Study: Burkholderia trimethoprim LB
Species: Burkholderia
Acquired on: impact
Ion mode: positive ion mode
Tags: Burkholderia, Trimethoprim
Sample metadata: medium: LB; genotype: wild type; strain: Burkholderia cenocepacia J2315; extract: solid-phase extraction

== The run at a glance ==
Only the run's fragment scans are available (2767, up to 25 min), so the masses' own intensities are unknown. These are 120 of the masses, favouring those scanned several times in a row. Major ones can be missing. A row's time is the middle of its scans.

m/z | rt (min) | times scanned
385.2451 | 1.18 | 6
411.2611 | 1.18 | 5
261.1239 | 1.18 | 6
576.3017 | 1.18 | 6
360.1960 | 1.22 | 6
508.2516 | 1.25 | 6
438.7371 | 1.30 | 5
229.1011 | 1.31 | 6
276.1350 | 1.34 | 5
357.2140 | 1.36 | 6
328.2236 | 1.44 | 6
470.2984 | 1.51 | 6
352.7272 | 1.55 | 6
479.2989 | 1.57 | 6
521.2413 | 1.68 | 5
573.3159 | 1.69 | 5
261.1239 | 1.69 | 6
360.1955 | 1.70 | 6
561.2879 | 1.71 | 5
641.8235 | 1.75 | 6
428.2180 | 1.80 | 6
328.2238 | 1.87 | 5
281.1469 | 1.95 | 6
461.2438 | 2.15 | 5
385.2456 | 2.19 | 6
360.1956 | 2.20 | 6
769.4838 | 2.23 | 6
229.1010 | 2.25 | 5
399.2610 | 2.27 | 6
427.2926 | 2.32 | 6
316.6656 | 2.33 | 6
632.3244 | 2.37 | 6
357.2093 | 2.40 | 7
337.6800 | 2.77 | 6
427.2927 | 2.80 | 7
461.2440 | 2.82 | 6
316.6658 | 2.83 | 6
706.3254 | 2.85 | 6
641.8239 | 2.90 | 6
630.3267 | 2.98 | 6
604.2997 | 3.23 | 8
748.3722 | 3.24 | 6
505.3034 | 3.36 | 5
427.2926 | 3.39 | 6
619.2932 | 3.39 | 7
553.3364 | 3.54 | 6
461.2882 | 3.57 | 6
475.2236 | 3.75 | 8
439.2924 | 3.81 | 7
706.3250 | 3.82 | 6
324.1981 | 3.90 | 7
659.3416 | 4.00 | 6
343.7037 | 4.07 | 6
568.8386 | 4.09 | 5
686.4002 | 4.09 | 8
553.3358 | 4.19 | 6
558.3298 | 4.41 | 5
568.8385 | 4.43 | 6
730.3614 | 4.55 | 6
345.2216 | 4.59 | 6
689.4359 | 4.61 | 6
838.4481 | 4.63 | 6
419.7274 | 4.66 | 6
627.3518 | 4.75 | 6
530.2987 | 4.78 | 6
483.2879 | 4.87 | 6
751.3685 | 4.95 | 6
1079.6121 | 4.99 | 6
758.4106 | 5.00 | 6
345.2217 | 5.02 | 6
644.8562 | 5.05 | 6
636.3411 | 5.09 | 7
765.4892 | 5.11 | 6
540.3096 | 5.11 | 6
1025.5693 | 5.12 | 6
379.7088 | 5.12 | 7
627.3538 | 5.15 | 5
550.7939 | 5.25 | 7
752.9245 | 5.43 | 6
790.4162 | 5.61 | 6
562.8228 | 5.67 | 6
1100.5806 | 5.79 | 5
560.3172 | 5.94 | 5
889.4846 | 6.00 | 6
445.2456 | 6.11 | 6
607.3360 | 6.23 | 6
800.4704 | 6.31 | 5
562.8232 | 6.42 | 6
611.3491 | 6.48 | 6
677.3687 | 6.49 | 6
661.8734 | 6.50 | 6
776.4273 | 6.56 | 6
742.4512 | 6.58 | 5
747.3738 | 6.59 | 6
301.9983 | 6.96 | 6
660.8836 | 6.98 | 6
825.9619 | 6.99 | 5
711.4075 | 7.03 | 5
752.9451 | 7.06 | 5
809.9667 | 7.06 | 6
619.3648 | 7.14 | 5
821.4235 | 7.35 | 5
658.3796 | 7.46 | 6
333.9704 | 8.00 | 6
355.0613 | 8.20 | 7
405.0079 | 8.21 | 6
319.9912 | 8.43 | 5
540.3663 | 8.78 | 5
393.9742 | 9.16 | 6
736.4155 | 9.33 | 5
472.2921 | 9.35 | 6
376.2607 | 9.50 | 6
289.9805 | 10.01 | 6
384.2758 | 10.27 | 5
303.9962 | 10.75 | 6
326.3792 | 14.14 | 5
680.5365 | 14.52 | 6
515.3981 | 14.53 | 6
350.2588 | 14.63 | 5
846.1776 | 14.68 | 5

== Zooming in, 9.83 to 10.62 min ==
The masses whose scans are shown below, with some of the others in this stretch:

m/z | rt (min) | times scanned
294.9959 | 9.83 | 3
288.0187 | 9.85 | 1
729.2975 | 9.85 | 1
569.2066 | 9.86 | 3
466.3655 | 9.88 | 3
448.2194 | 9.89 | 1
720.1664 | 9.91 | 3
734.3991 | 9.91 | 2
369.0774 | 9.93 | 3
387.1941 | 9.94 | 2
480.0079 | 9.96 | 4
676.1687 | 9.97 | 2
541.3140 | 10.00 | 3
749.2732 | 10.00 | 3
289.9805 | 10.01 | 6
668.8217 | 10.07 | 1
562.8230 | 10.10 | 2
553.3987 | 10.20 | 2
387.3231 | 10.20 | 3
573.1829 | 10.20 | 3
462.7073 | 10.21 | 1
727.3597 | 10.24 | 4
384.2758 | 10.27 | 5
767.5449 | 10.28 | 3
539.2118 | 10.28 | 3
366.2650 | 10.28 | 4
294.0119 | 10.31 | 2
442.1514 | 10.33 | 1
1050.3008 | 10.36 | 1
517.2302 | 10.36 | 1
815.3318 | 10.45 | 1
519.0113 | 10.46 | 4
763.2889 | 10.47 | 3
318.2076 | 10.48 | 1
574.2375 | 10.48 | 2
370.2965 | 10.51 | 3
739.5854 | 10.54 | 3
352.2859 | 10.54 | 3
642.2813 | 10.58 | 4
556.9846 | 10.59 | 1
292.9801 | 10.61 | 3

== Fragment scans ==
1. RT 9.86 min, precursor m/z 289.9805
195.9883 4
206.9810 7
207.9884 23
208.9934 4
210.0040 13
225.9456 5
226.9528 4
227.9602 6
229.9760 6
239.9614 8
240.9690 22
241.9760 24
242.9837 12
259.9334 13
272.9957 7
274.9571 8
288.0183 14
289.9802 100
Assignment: Likely inorganic or metal-containing ion.

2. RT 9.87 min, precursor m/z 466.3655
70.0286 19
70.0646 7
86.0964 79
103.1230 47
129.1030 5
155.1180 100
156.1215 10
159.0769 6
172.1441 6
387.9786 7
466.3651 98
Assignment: Candidate ion formulas, none certain: C26H48N3O4+ 0.81. The first would be C26H47N3O4 as [M+H]+. If C26H48N3O4+: peaks explained: 172.1441 C8H18N3O+, 159.0769 C6H11N2O3+, 155.1180 C8H15N2O+, 129.1030 C6H13N2O+, 103.1230 C5H15N2+, 86.0964 C5H12N+, 70.0646 C4H8N+, 70.0286 C3H4NO+. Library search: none.

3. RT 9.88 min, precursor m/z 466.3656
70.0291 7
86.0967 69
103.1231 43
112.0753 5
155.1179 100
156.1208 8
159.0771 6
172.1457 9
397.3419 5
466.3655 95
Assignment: Candidate ion formulas, none certain: C26H48N3O4+ 0.75. The first would be C26H47N3O4 as [M+H]+. If C26H48N3O4+: assigned ions: 397.3419 C23H45N2O3+, 159.0771 C6H11N2O3+, 155.1179 C8H15N2O+, 112.0753 C6H10NO+, 103.1231 C5H15N2+, 86.0967 C5H12N+, 70.0291 C3H4NO+. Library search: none.

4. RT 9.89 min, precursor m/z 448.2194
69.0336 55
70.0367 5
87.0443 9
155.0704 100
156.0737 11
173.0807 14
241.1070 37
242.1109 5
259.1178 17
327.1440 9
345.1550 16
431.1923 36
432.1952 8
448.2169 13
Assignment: [M+NH4]+ of C20H30O10; best candidate, uncertain: CC1CC(=O)OC(C)CC(=O)OC(C)CC(=O)OC(C)CC(=O)OC(C)CC(=O)O1.
Structure candidates for C20H30O10 [M+NH4]+, most likely first: CC1CC(=O)OC(C)CC(=O)OC(C)CC(=O)OC(C)CC(=O)OC(C)CC(=O)O1: 52%; other: 48%
Peak formulas, by exact mass: 69.0336 C4H5O+; 87.0443 C4H7O2+; 155.0704 C8H11O3+; 173.0807 C8H13O4+; 241.1070 C12H17O5+; 259.1178 C12H19O6+; 327.1440 C16H23O7+; 345.1550 C16H25O8+; 431.1923 C20H31O10+; 448.2169 C20H34NO10+ (precursor)

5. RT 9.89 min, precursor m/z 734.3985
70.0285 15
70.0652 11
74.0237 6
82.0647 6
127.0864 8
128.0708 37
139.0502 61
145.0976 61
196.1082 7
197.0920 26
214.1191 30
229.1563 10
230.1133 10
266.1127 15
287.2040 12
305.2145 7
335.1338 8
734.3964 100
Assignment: Small ions: 145.0976 C6H13N2O2+, 139.0502 C6H7N2O2+, 128.0708 C6H10NO2+, 127.0864 C6H11N2O+, 82.0647 C5H8N+, 74.0237 C2H4NO2+, 70.0652 C4H8N+, 70.0285 C3H4NO+. No confident formula. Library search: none.

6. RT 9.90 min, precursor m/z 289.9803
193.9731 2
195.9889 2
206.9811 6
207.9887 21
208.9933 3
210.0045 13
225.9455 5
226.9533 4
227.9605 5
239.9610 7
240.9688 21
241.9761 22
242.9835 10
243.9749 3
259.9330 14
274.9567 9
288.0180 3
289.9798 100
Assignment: Likely inorganic or metal-containing ion.

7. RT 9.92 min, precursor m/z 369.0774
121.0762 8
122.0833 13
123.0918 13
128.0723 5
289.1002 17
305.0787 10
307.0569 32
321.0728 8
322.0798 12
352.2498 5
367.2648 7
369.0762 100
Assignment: Mass differences fit CH4S to 321.0728. Small ions: 123.0918 C7H11N2+, 121.0762 C7H9N2+. No confident formula. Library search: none.

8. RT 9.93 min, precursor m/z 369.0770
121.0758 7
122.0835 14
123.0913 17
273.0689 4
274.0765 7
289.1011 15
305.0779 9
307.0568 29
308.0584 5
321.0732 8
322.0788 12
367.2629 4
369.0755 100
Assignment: Mass differences fit CH4S to 321.0732. Small ions: 123.0913 C7H11N2+, 121.0758 C7H9N2+. No confident formula. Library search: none.

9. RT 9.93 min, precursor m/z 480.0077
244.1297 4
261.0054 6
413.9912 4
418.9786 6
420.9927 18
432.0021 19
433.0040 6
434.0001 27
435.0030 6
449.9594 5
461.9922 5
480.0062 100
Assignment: Likely metal adduct ion.

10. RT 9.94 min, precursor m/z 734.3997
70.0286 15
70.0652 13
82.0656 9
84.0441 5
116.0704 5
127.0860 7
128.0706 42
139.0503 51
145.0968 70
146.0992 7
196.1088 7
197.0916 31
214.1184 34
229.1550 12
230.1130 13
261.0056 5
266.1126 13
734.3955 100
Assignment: Candidate ion formulas, none certain: C39H57N3NaO9+ 0.55. The first would be C39H57N3O9 as [M+Na]+. If C39H57N3NaO9+: assigned ions: 266.1126 C12H16N3O4+, 230.1130 C9H16N3O4+, 229.1550 C11H21N2O3+, 214.1184 C9H16N3O3+, 197.0916 C9H13N2O3+, 145.0968 C6H13N2O2+, 139.0503 C6H7N2O2+, 128.0706 C6H10NO2+, 127.0860 C6H11N2O+, 116.0704 C5H10NO2+, 84.0441 C4H6NO+, 82.0656 C5H8N+, 70.0652 C4H8N+, 70.0286 C3H4NO+. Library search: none.

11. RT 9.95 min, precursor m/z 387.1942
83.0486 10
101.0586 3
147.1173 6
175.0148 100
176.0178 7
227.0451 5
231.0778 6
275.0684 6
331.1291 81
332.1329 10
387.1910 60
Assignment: Best ion formula, uncertain: C19H32O6P+.
Structure candidates for C19H31O6P [M+H]+, most likely first: CC(C)(C)c1ccc(OP2(=O)OCC(CO)(CO)CO2)c(C(C)(C)C)c1 (in silico): 18%; other: 82%
Peak formulas, by exact mass: 83.0486 C5H7O+; 147.1173 C11H15+; 175.0148 C6H8O4P+; 231.0778 C10H16O4P+; 275.0684 C11H16O6P+; 331.1291 C15H24O6P+; 387.1910 C19H32O6P+ (precursor)

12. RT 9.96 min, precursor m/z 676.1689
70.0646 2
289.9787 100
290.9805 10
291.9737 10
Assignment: Candidate ion formulas, none certain: C32H32ClN3NaO10+ 0.08. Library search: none.

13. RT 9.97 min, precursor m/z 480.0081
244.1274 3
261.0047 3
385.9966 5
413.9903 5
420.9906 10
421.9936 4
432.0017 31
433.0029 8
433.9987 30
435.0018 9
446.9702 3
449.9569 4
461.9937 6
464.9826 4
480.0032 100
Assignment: Likely metal adduct ion.

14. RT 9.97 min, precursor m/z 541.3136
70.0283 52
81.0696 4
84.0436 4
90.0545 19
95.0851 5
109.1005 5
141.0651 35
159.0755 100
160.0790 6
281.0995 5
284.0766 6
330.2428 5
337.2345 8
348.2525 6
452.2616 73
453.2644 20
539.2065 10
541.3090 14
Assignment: Best ion formula, uncertain: C27H45N2O9+.
Peak formulas, by exact mass: 70.0283 C3H4NO+; 81.0696 C6H9+; 90.0545 C3H8NO2+; 95.0851 C7H11+; 109.1005 C8H13+; 141.0651 C6H9N2O2+; 159.0755 C6H11N2O3+; 284.0766 C12H14NO7+; 330.2428 C21H32NO2+; 348.2525 C21H34NO3+; 541.3090 C27H45N2O9+ (precursor)

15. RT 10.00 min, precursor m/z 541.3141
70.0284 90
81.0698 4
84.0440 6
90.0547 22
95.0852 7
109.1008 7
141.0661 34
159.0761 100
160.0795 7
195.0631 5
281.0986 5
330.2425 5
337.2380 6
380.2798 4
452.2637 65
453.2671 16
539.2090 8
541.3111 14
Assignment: Best ion formula, uncertain: C27H45N2O9+.
Peak formulas, by exact mass: 70.0284 C3H4NO+; 81.0698 C6H9+; 84.0440 C4H6NO+; 90.0547 C3H8NO2+; 95.0852 C7H11+; 109.1008 C8H13+; 141.0661 C6H9N2O2+; 159.0761 C6H11N2O3+; 281.0986 C9H17N2O8+; 330.2425 C21H32NO2+; 337.2380 C20H33O4+; 452.2637 C24H38NO7+; 541.3111 C27H45N2O9+ (precursor)

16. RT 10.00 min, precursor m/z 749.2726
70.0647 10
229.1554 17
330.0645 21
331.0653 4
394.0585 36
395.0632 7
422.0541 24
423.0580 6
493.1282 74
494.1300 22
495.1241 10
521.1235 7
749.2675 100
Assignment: Small ions: 70.0647 C4H8N+. Candidate ion formulas, none certain: C42H41N2O11+ 0.22. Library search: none.

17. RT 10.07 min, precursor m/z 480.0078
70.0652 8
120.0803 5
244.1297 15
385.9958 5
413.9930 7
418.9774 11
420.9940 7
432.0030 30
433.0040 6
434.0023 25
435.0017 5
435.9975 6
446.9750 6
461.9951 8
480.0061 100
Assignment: Likely metal adduct ion.

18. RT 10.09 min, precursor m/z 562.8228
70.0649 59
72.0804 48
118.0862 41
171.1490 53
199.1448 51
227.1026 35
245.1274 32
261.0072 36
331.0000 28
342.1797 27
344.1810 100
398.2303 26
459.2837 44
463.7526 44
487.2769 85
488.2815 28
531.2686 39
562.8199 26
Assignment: Small ions: 171.1490 C9H19N2O+, 118.0862 C5H12NO2+, 72.0804 C4H10N+, 70.0649 C4H8N+. No confident formula. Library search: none.

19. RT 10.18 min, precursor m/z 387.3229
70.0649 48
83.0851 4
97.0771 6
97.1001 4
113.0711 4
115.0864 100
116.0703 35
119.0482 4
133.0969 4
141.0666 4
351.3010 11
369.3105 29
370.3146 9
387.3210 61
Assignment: C21H42N2O4, [M+H]+: 3-hydroxyhexadecanoyl ornithine or an isomer (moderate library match). CCCCCCCCCCCCCC(O)CC(=O)NC(CCCN)C(=O)O Alternative with the same formula: (3-hydroxypentadecanoyl)lysine.
Peak formulas, by exact mass: 70.0649 C4H8N+; 83.0851 C6H11+; 113.0711 C5H9N2O+; 115.0864 C5H11N2O+; 116.0703 C5H10NO2+; 133.0969 C5H13N2O2+; 351.3010 C21H39N2O2+; 369.3105 C21H41N2O3+; 387.3210 C21H43N2O4+ (precursor)

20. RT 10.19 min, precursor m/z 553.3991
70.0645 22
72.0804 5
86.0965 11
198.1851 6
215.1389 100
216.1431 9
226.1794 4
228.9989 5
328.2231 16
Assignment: Likely formula C29H52N4O6 ([M+H]+, ion C29H53N4O6+). Likely class: Polypeptides.
Peak formulas, by exact mass: 70.0645 C4H8N+; 72.0804 C4H10N+; 86.0965 C5H12N+; 198.1851 C12H24NO+; 215.1389 C10H19N2O3+; 328.2231 C16H30N3O4+

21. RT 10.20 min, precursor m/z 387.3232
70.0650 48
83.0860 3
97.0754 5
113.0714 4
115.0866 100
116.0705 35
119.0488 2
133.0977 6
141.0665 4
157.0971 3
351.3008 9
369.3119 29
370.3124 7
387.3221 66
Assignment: Formula C21H42N2O4, ion [M+H]+. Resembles 3-hydroxyhexadecanoyl ornithine (CCCCCCCCCCCCCC(O)CC(=O)NC(CCCN)C(=O)O) but not peak for peak; possibly an isomer. Ambiguous: (3-hydroxypentadecanoyl)lysine fits too.
Peak formulas, by exact mass: 70.0650 C4H8N+; 83.0860 C6H11+; 113.0714 C5H9N2O+; 115.0866 C5H11N2O+; 116.0705 C5H10NO2+; 133.0977 C5H13N2O2+; 351.3008 C21H39N2O2+; 369.3119 C21H41N2O3+; 387.3221 C21H43N2O4+ (precursor)

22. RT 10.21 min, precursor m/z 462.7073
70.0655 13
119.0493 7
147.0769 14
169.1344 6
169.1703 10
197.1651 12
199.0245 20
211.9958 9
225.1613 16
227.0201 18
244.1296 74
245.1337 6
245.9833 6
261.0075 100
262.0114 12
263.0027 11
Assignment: Small ions: 169.1703 C10H21N2+, 147.0769 C5H11N2O3+, 70.0655 C4H8N+. No confident formula. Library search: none.

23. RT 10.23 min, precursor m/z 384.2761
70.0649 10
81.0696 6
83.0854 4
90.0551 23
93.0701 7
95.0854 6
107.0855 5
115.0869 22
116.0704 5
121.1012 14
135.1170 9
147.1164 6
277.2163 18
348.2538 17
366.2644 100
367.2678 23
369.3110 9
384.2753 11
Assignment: The ion is C21H38NO5+.
Peak formulas, by exact mass: 70.0649 C4H8N+; 81.0696 C6H9+; 83.0854 C6H11+; 90.0551 C3H8NO2+; 93.0701 C7H9+; 95.0854 C7H11+; 107.0855 C8H11+; 116.0704 C5H10NO2+; 121.1012 C9H13+; 135.1170 C10H15+; 147.1164 C11H15+; 277.2163 C18H29O2+; 348.2538 C21H34NO3+; 366.2644 C21H36NO4+; 384.2753 C21H38NO5+ (precursor)

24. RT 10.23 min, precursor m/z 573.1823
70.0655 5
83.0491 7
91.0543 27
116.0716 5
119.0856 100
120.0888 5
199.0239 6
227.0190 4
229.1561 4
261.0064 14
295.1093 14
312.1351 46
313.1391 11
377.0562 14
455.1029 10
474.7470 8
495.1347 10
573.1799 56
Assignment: The ion is best explained as C28H23F2N8O4+.
Peak formulas, by exact mass: 70.0655 C4H8N+; 83.0491 C5H7O+; 91.0543 C7H7+; 455.1029 C19H13F2N8O4+; 495.1347 C22H17F2N8O4+; 573.1799 C28H23F2N8O4+ (precursor)

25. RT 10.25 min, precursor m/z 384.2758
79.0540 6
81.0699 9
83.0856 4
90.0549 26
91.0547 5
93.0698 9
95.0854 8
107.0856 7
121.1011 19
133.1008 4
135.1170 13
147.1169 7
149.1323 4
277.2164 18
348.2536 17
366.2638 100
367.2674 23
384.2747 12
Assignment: The ion is C21H38NO5+.
Peak formulas, by exact mass: 79.0540 C6H7+; 81.0699 C6H9+; 83.0856 C6H11+; 90.0549 C3H8NO2+; 91.0547 C7H7+; 93.0698 C7H9+; 95.0854 C7H11+; 107.0856 C8H11+; 121.1011 C9H13+; 133.1008 C10H13+; 135.1170 C10H15+; 147.1169 C11H15+; 277.2164 C18H29O2+; 348.2536 C21H34NO3+; 366.2638 C21H36NO4+; 384.2747 C21H38NO5+ (precursor)

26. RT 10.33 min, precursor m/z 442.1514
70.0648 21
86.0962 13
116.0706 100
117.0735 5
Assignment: Best ion formula, uncertain: C23H24NO8+.
Peak formulas, by exact mass: 70.0648 C4H8N+; 86.0962 C5H12N+; 116.0706 C5H10NO2+

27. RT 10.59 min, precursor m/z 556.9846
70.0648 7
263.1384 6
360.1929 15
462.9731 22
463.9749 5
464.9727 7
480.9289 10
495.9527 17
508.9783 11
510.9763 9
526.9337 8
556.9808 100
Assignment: Likely inorganic or metal-containing ion.

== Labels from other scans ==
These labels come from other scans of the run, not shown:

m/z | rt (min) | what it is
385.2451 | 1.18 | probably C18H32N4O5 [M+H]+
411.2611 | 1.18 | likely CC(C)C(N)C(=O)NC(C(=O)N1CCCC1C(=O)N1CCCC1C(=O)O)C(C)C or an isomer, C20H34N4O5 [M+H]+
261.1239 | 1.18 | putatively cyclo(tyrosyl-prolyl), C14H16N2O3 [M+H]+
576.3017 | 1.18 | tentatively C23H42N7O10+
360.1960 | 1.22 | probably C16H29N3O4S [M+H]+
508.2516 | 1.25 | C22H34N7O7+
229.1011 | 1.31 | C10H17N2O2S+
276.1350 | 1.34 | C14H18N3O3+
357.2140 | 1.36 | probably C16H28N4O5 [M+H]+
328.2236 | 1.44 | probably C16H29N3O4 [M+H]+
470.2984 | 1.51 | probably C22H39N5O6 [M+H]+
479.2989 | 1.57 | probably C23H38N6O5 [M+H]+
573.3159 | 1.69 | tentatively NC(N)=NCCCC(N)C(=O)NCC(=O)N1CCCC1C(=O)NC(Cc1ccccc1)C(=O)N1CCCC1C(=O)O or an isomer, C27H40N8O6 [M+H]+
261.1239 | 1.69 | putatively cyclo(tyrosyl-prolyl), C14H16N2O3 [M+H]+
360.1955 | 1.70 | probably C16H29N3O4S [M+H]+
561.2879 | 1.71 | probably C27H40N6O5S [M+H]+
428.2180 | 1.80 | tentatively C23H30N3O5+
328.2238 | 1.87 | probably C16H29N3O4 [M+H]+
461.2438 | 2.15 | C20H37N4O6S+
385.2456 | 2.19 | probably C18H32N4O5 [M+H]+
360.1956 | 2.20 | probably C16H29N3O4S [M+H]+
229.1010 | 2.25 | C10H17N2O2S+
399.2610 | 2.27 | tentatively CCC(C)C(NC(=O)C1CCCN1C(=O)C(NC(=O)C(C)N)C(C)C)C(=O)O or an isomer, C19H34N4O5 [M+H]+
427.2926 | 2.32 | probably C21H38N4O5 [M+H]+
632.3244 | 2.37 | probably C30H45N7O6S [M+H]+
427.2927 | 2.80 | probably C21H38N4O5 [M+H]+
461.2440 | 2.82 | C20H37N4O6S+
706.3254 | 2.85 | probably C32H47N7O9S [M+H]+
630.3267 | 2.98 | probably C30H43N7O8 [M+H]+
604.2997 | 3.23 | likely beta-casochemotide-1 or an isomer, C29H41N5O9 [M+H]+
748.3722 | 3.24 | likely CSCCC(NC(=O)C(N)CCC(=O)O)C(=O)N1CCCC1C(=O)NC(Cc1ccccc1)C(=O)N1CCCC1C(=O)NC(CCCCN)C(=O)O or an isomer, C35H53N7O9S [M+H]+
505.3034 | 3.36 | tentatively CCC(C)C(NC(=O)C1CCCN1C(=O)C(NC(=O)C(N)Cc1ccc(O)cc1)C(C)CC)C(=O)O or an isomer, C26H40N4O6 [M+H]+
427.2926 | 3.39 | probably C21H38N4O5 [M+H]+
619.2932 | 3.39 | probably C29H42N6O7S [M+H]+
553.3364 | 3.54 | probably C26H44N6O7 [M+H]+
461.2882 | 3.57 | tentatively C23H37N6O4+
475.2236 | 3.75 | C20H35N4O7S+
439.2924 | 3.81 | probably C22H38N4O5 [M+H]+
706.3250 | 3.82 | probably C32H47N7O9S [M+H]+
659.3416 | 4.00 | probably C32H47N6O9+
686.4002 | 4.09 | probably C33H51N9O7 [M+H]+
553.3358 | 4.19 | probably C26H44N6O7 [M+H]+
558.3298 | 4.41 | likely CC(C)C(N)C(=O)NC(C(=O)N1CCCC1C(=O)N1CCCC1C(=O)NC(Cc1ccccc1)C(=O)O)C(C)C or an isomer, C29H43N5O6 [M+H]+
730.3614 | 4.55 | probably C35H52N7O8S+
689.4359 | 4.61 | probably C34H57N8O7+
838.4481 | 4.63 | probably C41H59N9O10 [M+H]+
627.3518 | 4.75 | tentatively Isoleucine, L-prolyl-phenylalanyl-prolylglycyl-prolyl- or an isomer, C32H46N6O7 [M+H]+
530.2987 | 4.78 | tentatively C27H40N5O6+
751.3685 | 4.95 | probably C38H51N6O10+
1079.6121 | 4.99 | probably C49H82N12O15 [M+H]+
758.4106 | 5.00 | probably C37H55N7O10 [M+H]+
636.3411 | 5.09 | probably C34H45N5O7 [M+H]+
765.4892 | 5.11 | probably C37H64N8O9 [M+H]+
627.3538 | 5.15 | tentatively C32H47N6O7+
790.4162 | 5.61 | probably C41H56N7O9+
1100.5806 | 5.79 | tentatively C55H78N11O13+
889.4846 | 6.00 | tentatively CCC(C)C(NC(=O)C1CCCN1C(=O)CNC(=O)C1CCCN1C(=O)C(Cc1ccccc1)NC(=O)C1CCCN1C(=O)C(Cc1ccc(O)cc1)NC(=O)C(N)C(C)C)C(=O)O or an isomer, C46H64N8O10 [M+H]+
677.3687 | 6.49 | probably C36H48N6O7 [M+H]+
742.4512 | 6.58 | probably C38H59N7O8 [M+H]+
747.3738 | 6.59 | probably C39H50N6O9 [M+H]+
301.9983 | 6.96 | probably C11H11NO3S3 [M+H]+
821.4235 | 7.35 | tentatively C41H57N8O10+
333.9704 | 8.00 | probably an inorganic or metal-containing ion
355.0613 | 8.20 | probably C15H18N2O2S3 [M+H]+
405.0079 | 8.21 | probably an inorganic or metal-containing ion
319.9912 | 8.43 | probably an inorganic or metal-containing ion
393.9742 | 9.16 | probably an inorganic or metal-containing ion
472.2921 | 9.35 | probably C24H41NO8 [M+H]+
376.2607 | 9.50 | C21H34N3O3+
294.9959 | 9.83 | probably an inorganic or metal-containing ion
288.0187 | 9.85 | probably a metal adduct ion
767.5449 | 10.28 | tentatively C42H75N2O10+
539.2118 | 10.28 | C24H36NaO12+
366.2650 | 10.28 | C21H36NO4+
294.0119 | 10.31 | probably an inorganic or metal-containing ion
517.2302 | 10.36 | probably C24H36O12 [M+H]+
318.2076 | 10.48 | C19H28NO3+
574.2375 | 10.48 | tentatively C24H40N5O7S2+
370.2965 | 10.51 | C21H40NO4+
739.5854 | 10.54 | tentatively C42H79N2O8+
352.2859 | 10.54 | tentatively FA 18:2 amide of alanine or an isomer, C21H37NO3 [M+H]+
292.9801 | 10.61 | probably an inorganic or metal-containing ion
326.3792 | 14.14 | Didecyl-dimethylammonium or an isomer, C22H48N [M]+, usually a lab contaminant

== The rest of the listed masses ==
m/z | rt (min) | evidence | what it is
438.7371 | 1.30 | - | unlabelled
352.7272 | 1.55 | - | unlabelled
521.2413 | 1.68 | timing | probably [2M+H]+ of the molecule that gives 261.1239 (putatively cyclo(tyrosyl-prolyl))
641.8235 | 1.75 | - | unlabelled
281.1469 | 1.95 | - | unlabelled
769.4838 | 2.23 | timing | probably [2M+H]+ of the molecule that gives 385.2456 (C18H32N4O5)
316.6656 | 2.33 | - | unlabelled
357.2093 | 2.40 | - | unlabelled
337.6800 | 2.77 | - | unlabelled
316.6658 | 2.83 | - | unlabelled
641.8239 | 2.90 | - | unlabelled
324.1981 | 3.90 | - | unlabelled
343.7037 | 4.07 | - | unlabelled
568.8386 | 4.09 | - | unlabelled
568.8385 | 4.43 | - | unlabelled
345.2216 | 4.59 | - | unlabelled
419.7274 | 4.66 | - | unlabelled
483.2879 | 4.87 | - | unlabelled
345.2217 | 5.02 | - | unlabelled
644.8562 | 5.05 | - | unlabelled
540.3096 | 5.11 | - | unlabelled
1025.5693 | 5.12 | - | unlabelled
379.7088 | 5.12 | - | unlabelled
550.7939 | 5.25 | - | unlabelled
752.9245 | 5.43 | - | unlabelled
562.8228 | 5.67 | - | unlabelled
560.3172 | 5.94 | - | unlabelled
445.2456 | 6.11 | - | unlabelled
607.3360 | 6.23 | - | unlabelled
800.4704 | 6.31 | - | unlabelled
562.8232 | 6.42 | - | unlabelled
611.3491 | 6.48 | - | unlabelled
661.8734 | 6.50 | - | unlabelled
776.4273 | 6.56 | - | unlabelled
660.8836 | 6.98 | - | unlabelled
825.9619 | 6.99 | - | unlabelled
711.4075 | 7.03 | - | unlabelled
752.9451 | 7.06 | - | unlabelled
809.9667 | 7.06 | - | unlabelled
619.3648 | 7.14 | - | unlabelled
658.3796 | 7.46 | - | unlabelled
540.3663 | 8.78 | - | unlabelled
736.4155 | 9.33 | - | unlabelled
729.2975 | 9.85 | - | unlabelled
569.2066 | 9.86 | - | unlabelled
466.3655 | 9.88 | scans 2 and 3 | unlabelled
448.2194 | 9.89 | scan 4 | tentatively CC1CC(=O)OC(C)CC(=O)OC(C)CC(=O)OC(C)CC(=O)OC(C)CC(=O)O1, C20H30O10 [M+NH4]+, usually a lab contaminant
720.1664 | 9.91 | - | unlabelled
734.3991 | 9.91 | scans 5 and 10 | unlabelled
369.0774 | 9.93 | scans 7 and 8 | unlabelled
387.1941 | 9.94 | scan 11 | tentatively C19H32O6P+
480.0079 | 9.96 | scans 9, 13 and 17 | probably a metal adduct ion
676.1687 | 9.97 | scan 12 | unlabelled
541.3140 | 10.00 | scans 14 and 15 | tentatively C27H45N2O9+
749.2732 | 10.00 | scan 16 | unlabelled
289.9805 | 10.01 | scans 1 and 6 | probably an inorganic or metal-containing ion
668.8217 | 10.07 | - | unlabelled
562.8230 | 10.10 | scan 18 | unlabelled
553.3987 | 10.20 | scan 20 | probably C29H52N4O6 [M+H]+
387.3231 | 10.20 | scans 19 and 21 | tentatively 3-hydroxyhexadecanoyl ornithine or an isomer, C21H42N2O4 [M+H]+
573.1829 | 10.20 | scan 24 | C28H23F2N8O4+
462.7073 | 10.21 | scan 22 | unlabelled
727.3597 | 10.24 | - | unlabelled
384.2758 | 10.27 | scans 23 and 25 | C21H38NO5+
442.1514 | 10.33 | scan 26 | tentatively C23H24NO8+
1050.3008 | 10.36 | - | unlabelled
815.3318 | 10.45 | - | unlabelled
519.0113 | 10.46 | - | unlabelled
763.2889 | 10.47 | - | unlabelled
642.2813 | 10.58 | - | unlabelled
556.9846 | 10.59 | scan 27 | probably an inorganic or metal-containing ion
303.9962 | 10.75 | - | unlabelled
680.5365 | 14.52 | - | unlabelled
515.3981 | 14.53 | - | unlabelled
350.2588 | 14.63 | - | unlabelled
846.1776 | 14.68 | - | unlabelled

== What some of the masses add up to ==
- At 1.69 min, 2 masses probably come from one molecule, putatively cyclo(tyrosyl-prolyl) (C14H16N2O3): 261.1239 [M+H]+ and 521.2413 [2M+H]+.
- At 2.19 min, 2 masses probably come from one molecule, C18H32N4O5: 385.2456 [M+H]+ and 769.4838 [2M+H]+.